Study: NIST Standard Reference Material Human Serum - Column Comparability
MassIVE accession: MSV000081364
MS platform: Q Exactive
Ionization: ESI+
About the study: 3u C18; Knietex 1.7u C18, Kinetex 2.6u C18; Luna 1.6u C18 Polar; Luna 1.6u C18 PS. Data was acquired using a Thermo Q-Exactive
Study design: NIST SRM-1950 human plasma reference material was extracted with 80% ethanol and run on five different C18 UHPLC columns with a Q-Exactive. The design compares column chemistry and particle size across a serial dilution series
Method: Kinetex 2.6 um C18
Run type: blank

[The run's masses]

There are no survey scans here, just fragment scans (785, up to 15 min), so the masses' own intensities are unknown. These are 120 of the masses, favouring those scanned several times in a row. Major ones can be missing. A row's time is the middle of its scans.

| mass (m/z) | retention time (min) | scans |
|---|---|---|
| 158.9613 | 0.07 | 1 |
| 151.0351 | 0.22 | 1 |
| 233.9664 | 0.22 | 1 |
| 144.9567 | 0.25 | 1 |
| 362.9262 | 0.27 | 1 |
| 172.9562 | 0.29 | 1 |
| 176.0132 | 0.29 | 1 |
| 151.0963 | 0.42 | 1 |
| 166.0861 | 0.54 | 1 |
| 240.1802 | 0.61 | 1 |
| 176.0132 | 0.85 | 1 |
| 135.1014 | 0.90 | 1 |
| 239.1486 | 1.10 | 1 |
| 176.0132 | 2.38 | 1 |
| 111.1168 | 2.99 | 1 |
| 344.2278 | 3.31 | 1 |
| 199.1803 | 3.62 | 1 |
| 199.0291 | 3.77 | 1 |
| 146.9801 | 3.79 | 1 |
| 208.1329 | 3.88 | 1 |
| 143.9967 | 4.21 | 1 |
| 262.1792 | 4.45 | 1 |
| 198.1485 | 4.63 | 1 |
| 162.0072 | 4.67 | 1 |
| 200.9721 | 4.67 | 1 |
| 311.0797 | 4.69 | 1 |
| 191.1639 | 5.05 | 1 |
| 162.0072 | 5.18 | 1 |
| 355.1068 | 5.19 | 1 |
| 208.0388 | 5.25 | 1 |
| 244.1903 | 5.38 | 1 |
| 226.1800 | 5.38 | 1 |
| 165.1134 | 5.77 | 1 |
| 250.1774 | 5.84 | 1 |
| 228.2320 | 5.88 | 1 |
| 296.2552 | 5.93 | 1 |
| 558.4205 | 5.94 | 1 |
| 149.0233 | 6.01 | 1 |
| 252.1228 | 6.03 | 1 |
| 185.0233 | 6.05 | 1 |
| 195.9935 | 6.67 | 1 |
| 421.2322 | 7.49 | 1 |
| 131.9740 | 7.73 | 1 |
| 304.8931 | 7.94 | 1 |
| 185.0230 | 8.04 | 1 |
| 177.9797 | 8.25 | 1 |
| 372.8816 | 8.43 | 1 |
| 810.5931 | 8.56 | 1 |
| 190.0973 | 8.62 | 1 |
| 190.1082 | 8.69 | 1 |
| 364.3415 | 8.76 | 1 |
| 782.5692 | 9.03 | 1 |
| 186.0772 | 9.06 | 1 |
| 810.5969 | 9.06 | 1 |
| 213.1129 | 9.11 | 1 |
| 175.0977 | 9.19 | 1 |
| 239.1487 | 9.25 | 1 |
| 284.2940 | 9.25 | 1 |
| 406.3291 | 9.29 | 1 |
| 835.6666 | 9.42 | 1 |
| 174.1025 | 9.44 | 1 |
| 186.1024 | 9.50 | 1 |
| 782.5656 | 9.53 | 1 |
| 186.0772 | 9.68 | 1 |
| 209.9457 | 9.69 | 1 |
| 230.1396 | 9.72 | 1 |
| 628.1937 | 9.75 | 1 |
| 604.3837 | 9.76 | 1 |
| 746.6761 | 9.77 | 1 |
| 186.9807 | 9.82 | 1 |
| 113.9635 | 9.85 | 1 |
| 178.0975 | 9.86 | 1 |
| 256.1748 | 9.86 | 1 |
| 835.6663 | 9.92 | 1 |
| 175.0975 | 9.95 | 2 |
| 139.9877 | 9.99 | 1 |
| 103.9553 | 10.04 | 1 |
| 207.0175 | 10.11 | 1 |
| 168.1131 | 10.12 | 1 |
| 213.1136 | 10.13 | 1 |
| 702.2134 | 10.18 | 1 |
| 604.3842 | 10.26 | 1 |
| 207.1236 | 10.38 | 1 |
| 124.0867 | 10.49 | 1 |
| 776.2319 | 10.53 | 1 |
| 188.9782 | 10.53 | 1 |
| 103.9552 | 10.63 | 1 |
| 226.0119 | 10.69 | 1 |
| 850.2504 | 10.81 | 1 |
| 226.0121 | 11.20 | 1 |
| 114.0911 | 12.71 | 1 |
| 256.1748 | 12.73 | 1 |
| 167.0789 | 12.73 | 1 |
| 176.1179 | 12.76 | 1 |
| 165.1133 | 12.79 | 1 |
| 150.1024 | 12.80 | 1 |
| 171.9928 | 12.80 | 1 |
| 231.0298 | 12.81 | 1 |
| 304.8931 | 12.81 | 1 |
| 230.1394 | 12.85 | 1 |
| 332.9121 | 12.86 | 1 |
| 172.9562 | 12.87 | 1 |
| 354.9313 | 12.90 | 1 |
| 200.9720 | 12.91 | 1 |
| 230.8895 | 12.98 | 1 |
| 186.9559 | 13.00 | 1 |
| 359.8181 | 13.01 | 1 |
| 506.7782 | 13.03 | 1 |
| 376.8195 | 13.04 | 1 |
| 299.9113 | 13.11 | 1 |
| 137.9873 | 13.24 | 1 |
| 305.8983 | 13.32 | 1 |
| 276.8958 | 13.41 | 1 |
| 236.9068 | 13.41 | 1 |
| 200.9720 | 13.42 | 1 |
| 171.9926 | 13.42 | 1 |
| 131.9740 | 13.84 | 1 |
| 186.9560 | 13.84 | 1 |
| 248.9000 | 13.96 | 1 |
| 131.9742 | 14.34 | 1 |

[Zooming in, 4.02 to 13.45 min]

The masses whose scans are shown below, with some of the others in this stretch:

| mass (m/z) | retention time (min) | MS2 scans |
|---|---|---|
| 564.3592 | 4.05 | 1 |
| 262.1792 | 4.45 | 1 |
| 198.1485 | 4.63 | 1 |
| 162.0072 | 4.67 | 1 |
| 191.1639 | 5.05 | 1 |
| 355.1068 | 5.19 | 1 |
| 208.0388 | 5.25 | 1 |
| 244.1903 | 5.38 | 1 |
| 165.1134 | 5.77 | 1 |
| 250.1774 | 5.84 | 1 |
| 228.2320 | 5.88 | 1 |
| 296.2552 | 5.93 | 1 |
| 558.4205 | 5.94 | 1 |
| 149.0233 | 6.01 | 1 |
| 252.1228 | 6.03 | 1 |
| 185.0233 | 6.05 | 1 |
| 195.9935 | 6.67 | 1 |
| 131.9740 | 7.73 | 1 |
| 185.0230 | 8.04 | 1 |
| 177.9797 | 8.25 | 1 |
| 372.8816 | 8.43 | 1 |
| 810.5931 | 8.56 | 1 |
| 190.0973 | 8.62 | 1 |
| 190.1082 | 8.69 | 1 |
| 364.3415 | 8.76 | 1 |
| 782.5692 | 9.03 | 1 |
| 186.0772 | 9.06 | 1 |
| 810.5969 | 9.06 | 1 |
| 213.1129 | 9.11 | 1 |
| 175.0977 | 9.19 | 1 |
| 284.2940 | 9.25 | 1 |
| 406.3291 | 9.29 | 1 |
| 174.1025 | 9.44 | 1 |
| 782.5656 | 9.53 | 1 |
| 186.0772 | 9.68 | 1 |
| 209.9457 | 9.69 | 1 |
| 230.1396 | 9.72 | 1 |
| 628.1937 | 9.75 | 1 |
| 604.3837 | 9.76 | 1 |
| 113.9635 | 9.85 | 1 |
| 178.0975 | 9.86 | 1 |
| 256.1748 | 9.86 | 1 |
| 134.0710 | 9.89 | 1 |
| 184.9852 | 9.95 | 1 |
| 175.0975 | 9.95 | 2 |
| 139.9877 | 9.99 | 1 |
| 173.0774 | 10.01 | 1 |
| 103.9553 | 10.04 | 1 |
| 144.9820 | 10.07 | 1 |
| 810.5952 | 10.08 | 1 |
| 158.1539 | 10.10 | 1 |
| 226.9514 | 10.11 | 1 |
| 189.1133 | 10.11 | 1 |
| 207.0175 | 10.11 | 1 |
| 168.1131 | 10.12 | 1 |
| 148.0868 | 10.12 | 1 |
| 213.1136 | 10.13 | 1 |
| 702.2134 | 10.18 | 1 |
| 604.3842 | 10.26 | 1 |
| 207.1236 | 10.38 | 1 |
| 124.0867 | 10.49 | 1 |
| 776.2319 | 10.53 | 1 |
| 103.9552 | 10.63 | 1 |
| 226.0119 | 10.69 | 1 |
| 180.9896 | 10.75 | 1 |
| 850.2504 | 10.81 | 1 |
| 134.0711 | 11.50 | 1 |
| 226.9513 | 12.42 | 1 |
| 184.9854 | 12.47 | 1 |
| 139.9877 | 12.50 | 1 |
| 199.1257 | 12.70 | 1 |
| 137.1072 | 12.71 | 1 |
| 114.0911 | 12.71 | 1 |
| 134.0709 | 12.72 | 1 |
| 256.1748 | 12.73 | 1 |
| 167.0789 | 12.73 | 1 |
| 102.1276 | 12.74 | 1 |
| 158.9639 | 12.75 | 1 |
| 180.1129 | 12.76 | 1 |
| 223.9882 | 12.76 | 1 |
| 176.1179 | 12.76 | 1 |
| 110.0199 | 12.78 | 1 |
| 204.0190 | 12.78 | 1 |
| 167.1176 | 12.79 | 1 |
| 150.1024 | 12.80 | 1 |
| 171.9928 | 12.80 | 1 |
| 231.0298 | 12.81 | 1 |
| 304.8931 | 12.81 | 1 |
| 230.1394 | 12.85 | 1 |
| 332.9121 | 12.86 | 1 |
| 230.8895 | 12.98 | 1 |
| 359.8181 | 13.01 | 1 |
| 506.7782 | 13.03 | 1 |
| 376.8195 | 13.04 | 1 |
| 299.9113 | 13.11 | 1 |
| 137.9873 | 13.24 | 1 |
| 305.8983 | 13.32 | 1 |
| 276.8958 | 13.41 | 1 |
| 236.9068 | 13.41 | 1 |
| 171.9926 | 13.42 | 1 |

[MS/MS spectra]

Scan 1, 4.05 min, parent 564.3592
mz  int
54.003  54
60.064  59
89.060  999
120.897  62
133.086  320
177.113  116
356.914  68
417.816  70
Unknown.

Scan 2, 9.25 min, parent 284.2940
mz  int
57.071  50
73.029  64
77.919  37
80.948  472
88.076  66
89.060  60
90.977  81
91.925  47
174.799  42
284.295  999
Best ion formula, uncertain: C18H38NO+.

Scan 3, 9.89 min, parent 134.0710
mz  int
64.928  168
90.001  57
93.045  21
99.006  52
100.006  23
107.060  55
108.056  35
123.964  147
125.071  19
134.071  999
Composition C7H8N3+; not identified further. A better scan would help confirm this.

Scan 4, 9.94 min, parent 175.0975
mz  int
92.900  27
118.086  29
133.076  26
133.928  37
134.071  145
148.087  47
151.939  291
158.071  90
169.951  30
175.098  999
Composition C9H11N4+; not identified further. A better scan would help confirm this.

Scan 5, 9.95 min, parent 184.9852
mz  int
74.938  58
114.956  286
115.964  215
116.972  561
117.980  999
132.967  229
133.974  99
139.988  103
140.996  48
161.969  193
Likely inorganic or metal-containing ion. Confidence 0.80.

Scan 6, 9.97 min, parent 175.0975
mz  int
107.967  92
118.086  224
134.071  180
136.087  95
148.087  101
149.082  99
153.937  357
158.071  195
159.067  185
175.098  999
Best ion formula, uncertain: C9H11N4+. Confidence 0.83.
Peak assignments:
175.098 = C9H11N4+ precursor
159.067 = C8H7N4+ (CH4 lost)
158.071 = C9H8N3+ (NH3 lost)
149.082 = C7H9N4+ (C2H2 lost)
148.087 = C8H10N3+ (HCN lost)
136.087 = C7H10N3+ (C2HN lost)
134.071 = C7H8N3+ (C2H3N lost)

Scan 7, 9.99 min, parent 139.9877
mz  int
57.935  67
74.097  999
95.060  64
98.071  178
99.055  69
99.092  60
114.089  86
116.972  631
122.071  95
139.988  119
Not annotated.

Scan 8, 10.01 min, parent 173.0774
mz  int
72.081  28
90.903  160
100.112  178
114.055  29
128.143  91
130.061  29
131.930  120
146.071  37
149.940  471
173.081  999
Likely inorganic or metal-containing ion. A better scan would help confirm this. Confidence 0.76.

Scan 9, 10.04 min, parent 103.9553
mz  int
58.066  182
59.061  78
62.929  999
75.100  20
Likely inorganic or metal-containing ion. A better scan would help confirm this. Confidence 0.78.

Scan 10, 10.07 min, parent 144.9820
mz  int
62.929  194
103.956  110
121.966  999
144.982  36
Likely inorganic or metal-containing ion. Confidence 0.80.

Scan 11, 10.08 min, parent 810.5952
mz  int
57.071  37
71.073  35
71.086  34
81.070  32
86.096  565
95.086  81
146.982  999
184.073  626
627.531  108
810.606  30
Best ion formula, uncertain: C46H85NO8P+. A better scan would help confirm this. Confidence 0.87.
Peak assignments:
810.606 = C46H85NO8P+ precursor
184.073 = C5H15NO4P+
95.086 = C7H11+
86.096 = C5H12N+

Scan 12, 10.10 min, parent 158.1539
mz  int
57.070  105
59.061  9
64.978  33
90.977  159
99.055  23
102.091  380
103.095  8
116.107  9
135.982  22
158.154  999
Likely formula C9H19NO ([M+H]+, ion C9H20NO+). A better scan would help confirm this. Confidence 0.92.
Peak assignments:
158.154 = C9H20NO+ precursor
102.091 = C5H12NO+ (C4H8 lost)
57.070 = C4H9+
Ranked candidates for C9H19NO [M+H]+:
3-methyl-N-(2-methylpropyl)butanamide, CC(C)CNC(=O)CC(C)C, p=0.04
N,N-dibutylformamide, CCCCN(C=O)CCCC, p=0.04
N-(2-methylpropyl)pentanamide, CCCCC(=O)NCC(C)C, p=0.04
none of these, p=0.88

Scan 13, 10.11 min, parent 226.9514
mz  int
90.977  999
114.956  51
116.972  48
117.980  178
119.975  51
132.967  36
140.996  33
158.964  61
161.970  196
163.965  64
Likely salt cluster ion. Confidence 0.80.

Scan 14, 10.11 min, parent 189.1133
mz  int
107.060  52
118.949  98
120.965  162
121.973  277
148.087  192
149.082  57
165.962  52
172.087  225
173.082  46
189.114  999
Likely inorganic or metal-containing ion. Confidence 0.80.

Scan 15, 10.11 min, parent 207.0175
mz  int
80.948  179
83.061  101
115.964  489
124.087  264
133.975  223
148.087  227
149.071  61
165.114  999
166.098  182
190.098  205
No confident match or formula.

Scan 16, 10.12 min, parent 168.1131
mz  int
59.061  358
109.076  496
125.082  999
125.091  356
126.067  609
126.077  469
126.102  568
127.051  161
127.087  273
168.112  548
Composition C8H14N3O+; not identified further. Confidence 0.96.
Peak assignments:
168.112 = C8H14N3O+ precursor
127.087 = C6H11N2O+ (C2H3N lost)
126.102 = C6H12N3+ (C2H2O lost)
126.067 = C5H8N3O+ (C3H6 lost)
109.076 = C6H9N2+ (C2H5NO lost)
59.061 = C2H7N2+

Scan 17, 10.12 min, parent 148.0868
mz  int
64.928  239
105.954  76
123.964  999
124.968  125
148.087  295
Composition C8H10N3+; not identified further. This ion alone may not settle the call. Much of the strong signal is not assigned to this ion.

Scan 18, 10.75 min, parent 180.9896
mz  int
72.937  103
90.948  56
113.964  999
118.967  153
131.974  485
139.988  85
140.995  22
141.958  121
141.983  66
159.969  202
Likely inorganic or metal-containing ion. Confidence 0.80.

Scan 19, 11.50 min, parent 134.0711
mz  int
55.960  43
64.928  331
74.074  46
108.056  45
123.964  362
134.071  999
Best ion formula, uncertain: C7H8N3+.

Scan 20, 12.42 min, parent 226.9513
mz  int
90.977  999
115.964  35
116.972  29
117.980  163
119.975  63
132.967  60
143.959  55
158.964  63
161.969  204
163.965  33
Likely salt cluster ion. Confidence 0.80.

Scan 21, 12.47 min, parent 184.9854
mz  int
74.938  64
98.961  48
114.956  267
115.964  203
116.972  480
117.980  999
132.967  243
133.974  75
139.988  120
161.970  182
Likely inorganic or metal-containing ion. Confidence 0.80.

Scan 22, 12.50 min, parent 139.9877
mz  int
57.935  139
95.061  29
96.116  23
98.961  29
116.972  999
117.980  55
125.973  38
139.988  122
Likely inorganic or metal-containing ion. Confidence 0.80.

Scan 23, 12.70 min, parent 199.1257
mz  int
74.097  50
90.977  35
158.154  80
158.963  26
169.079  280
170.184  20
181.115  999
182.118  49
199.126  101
Mass differences fit H2O to 181.115.

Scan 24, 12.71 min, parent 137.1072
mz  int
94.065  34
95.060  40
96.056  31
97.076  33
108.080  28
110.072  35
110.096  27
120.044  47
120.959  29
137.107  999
Likely formula C8H12N2 ([M+H]+, ion C8H13N2+). Confidence 0.99.
Peak assignments:
137.107 = C8H13N2+ precursor
110.096 = C7H12N+ (HCN lost)
108.080 = C7H10N+ (CH3N lost)
97.076 = C5H9N2+ (C3H4 lost)
95.060 = C5H7N2+ (C3H6 lost)
94.065 = C6H8N+ (C2H5N lost)
Ranked candidates for C8H12N2 [M+H]+:
betahistine, CNCCc1ccccn1, p=0.34
6-methyl-3,5,6,7-tetrahydro-2H-pyrrolo[2,3-b]pyridine, CC1CC=C2CCN=C2N1, p=0.06
1,2,3,5,6,7-hexahydro-1,8-naphthyridine, C1=C2CCCN=C2NCC1, p=0.05
none of these, p=0.55

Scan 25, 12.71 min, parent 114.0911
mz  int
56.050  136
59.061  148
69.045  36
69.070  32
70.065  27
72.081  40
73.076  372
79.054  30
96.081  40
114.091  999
Likely formula C6H11NO ([M+H]+, ion C6H12NO+).

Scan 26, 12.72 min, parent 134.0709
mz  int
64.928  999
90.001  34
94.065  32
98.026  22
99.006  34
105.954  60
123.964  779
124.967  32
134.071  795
Composition C7H8N3+; not identified further. Much of the strong signal is not assigned to this ion.

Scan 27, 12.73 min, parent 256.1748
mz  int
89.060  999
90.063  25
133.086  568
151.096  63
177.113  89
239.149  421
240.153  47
[M+NH4]+ of C10H22O6; best candidate, uncertain: pentaethylene glycol, OCCOCCOCCOCCOCCO. Confidence 0.51.
Peak assignments:
239.149 = C10H23O6+ (NH3 lost)
177.113 = C8H17O4+
151.096 = C6H15O4+
133.086 = C6H13O3+
89.060 = C4H9O2+
Ranked candidates for C10H22O6 [M+NH4]+:
pentaethylene glycol, OCCOCCOCCOCCOCCO, p=0.51
none of these, p=0.49

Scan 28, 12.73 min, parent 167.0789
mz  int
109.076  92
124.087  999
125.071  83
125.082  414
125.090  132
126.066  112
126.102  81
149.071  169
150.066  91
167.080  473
No confident match or formula.

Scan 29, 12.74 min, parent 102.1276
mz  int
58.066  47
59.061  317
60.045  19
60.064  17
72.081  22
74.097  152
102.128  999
Composition C6H16N+; not identified further.

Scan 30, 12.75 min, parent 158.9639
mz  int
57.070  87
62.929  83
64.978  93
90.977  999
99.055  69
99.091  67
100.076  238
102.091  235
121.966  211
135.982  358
Likely salt cluster ion. A better scan would help confirm this. Confidence 0.78.

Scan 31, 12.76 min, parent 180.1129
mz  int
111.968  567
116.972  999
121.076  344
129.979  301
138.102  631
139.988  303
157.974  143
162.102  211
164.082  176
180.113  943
Composition C9H14N3O+; not identified further. A better scan would help confirm this.

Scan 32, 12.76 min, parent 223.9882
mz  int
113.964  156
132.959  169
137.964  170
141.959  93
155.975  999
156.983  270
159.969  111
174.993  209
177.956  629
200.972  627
Likely inorganic or metal-containing ion. Confidence 0.80.

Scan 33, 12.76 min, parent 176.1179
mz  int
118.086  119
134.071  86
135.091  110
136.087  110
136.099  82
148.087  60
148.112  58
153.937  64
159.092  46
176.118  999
Best ion formula, uncertain: C10H14N3+. Confidence 0.76.
Peak assignments:
176.118 = C10H14N3+ precursor
159.092 = C10H11N2+ (NH3 lost)
148.087 = C8H10N3+ (C2H4 lost)
136.099 = C8H12N2+•
136.087 = C7H10N3+ (C3H4 lost)
135.091 = C8H11N2+ (C2H3N lost)
134.071 = C7H8N3+ (C3H6 lost)

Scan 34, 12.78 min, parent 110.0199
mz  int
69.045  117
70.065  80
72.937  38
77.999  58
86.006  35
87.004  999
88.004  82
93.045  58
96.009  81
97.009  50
No confident match or formula.

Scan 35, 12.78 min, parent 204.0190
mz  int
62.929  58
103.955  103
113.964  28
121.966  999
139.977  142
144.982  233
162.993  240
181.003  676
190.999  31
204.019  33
Likely metal adduct ion. Confidence 0.71.

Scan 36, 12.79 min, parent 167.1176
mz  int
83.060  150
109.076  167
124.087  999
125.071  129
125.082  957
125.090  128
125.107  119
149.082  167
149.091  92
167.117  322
Best ion formula, uncertain: C9H15N2O+. This spectrum alone may not be enough to confirm it.

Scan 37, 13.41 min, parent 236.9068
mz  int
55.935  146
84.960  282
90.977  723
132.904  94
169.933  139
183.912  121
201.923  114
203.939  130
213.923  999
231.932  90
Likely inorganic or metal-containing ion. Confidence 0.80.

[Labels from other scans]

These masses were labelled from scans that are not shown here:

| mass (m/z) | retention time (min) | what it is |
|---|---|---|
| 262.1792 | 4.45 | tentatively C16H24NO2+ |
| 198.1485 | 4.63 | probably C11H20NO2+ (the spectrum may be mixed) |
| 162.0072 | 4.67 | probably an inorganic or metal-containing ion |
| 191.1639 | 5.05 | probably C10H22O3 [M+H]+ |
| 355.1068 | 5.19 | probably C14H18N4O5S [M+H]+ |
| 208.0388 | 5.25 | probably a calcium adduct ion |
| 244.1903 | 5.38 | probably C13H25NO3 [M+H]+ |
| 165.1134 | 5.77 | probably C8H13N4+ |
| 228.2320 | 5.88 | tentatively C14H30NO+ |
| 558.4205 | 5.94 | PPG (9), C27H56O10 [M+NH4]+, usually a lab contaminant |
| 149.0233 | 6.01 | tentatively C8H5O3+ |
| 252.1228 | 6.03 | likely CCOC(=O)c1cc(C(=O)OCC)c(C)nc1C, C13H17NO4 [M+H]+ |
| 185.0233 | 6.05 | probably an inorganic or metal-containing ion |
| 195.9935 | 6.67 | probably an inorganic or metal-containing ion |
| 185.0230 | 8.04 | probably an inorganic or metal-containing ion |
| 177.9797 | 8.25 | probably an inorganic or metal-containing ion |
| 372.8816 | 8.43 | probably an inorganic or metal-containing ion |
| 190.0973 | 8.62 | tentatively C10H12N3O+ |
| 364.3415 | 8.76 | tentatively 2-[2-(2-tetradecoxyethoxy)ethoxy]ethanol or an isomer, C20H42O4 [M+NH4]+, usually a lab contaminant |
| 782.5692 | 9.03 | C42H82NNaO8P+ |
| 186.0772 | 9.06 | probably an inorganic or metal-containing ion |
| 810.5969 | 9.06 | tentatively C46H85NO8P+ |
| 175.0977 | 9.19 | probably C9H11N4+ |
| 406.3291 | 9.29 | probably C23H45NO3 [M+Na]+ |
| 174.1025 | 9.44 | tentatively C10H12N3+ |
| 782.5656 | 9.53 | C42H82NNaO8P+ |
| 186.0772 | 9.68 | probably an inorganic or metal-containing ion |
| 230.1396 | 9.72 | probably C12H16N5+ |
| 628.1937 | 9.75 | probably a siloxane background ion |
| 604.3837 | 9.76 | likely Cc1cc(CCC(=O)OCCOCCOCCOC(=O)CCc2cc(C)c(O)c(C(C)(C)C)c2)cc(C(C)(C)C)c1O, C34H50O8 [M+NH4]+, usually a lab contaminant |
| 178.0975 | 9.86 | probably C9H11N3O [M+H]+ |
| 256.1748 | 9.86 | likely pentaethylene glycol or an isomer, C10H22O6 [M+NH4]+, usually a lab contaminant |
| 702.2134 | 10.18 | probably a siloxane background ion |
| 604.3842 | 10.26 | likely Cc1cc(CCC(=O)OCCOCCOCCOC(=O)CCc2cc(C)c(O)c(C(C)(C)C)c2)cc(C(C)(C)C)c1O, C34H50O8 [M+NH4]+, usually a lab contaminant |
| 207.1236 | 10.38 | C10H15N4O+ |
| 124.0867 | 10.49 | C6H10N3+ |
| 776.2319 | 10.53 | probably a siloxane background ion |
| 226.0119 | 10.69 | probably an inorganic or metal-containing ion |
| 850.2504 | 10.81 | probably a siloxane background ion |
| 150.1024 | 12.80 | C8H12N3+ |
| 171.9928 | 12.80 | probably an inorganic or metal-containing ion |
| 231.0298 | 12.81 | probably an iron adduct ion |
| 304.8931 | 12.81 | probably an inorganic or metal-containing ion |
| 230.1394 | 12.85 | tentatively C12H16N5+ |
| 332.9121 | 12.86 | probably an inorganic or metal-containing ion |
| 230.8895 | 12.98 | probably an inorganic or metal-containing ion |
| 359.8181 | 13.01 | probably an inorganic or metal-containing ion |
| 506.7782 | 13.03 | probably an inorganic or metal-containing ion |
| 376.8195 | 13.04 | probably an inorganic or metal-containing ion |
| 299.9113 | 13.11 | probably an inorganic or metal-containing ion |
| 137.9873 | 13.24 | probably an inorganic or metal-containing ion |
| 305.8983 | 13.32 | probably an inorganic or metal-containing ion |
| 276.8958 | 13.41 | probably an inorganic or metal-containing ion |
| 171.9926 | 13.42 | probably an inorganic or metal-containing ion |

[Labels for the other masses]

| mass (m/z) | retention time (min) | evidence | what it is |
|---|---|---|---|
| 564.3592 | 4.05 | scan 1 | not assigned |
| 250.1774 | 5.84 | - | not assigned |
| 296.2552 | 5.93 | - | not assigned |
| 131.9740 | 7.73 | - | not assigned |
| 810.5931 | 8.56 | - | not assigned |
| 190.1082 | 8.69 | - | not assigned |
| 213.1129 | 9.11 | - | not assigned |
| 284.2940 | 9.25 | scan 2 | tentatively C18H38NO+ |
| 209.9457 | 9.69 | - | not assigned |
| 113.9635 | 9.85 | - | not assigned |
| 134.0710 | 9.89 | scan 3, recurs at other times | probably C7H8N3+ (perhaps background, or a peak's tail) |
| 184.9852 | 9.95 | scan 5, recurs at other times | probably an inorganic or metal-containing ion (perhaps background, or a peak's tail) |
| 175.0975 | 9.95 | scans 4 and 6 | probably C9H11N4+ |
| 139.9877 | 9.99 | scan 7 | not assigned |
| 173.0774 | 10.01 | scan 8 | probably an inorganic or metal-containing ion |
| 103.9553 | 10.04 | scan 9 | probably an inorganic or metal-containing ion |
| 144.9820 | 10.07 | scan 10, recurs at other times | probably an inorganic or metal-containing ion (perhaps background, or a peak's tail) |
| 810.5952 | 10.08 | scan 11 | tentatively C46H85NO8P+ |
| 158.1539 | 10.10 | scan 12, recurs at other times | probably C9H19NO [M+H]+ (perhaps background, or a peak's tail) |
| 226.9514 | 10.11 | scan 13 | probably a salt cluster ion |
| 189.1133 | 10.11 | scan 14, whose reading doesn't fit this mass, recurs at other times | not assigned (perhaps background, or a peak's tail) |
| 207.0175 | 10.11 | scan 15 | not assigned |
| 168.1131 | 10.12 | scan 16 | C8H14N3O+ |
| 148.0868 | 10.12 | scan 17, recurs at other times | probably C8H10N3+ (the spectrum may be mixed) (perhaps background, or a peak's tail) |
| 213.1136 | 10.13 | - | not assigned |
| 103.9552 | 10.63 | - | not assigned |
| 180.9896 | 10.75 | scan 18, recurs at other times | probably an inorganic or metal-containing ion (perhaps background, or a peak's tail) |
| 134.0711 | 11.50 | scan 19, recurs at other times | tentatively C7H8N3+ (perhaps background, or a peak's tail) |
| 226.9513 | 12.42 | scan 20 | probably a salt cluster ion |
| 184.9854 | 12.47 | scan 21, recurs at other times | probably an inorganic or metal-containing ion (perhaps background, or a peak's tail) |
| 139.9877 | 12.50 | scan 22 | probably an inorganic or metal-containing ion |
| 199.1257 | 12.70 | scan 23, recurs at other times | not assigned (perhaps background, or a peak's tail) |
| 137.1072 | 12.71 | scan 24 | probably C8H12N2 [M+H]+ |
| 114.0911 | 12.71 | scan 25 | probably C6H11NO [M+H]+ |
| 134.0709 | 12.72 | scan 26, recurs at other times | probably C7H8N3+ (the spectrum may be mixed) (perhaps background, or a peak's tail) |
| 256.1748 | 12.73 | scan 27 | tentatively pentaethylene glycol, C10H22O6 [M+NH4]+, usually a lab contaminant |
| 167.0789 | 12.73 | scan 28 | not assigned |
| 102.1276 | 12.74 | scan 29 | probably C6H16N+ |
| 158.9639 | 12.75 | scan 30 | probably a salt cluster ion |
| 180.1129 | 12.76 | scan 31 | probably C9H14N3O+ |
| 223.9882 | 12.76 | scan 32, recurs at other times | probably an inorganic or metal-containing ion (perhaps background, or a peak's tail) |
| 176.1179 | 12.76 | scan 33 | tentatively C10H14N3+ |
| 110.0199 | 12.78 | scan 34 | not assigned |
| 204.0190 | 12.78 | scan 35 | probably a metal adduct ion |
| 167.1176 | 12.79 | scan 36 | tentatively C9H15N2O+ |
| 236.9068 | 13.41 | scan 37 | probably an inorganic or metal-containing ion |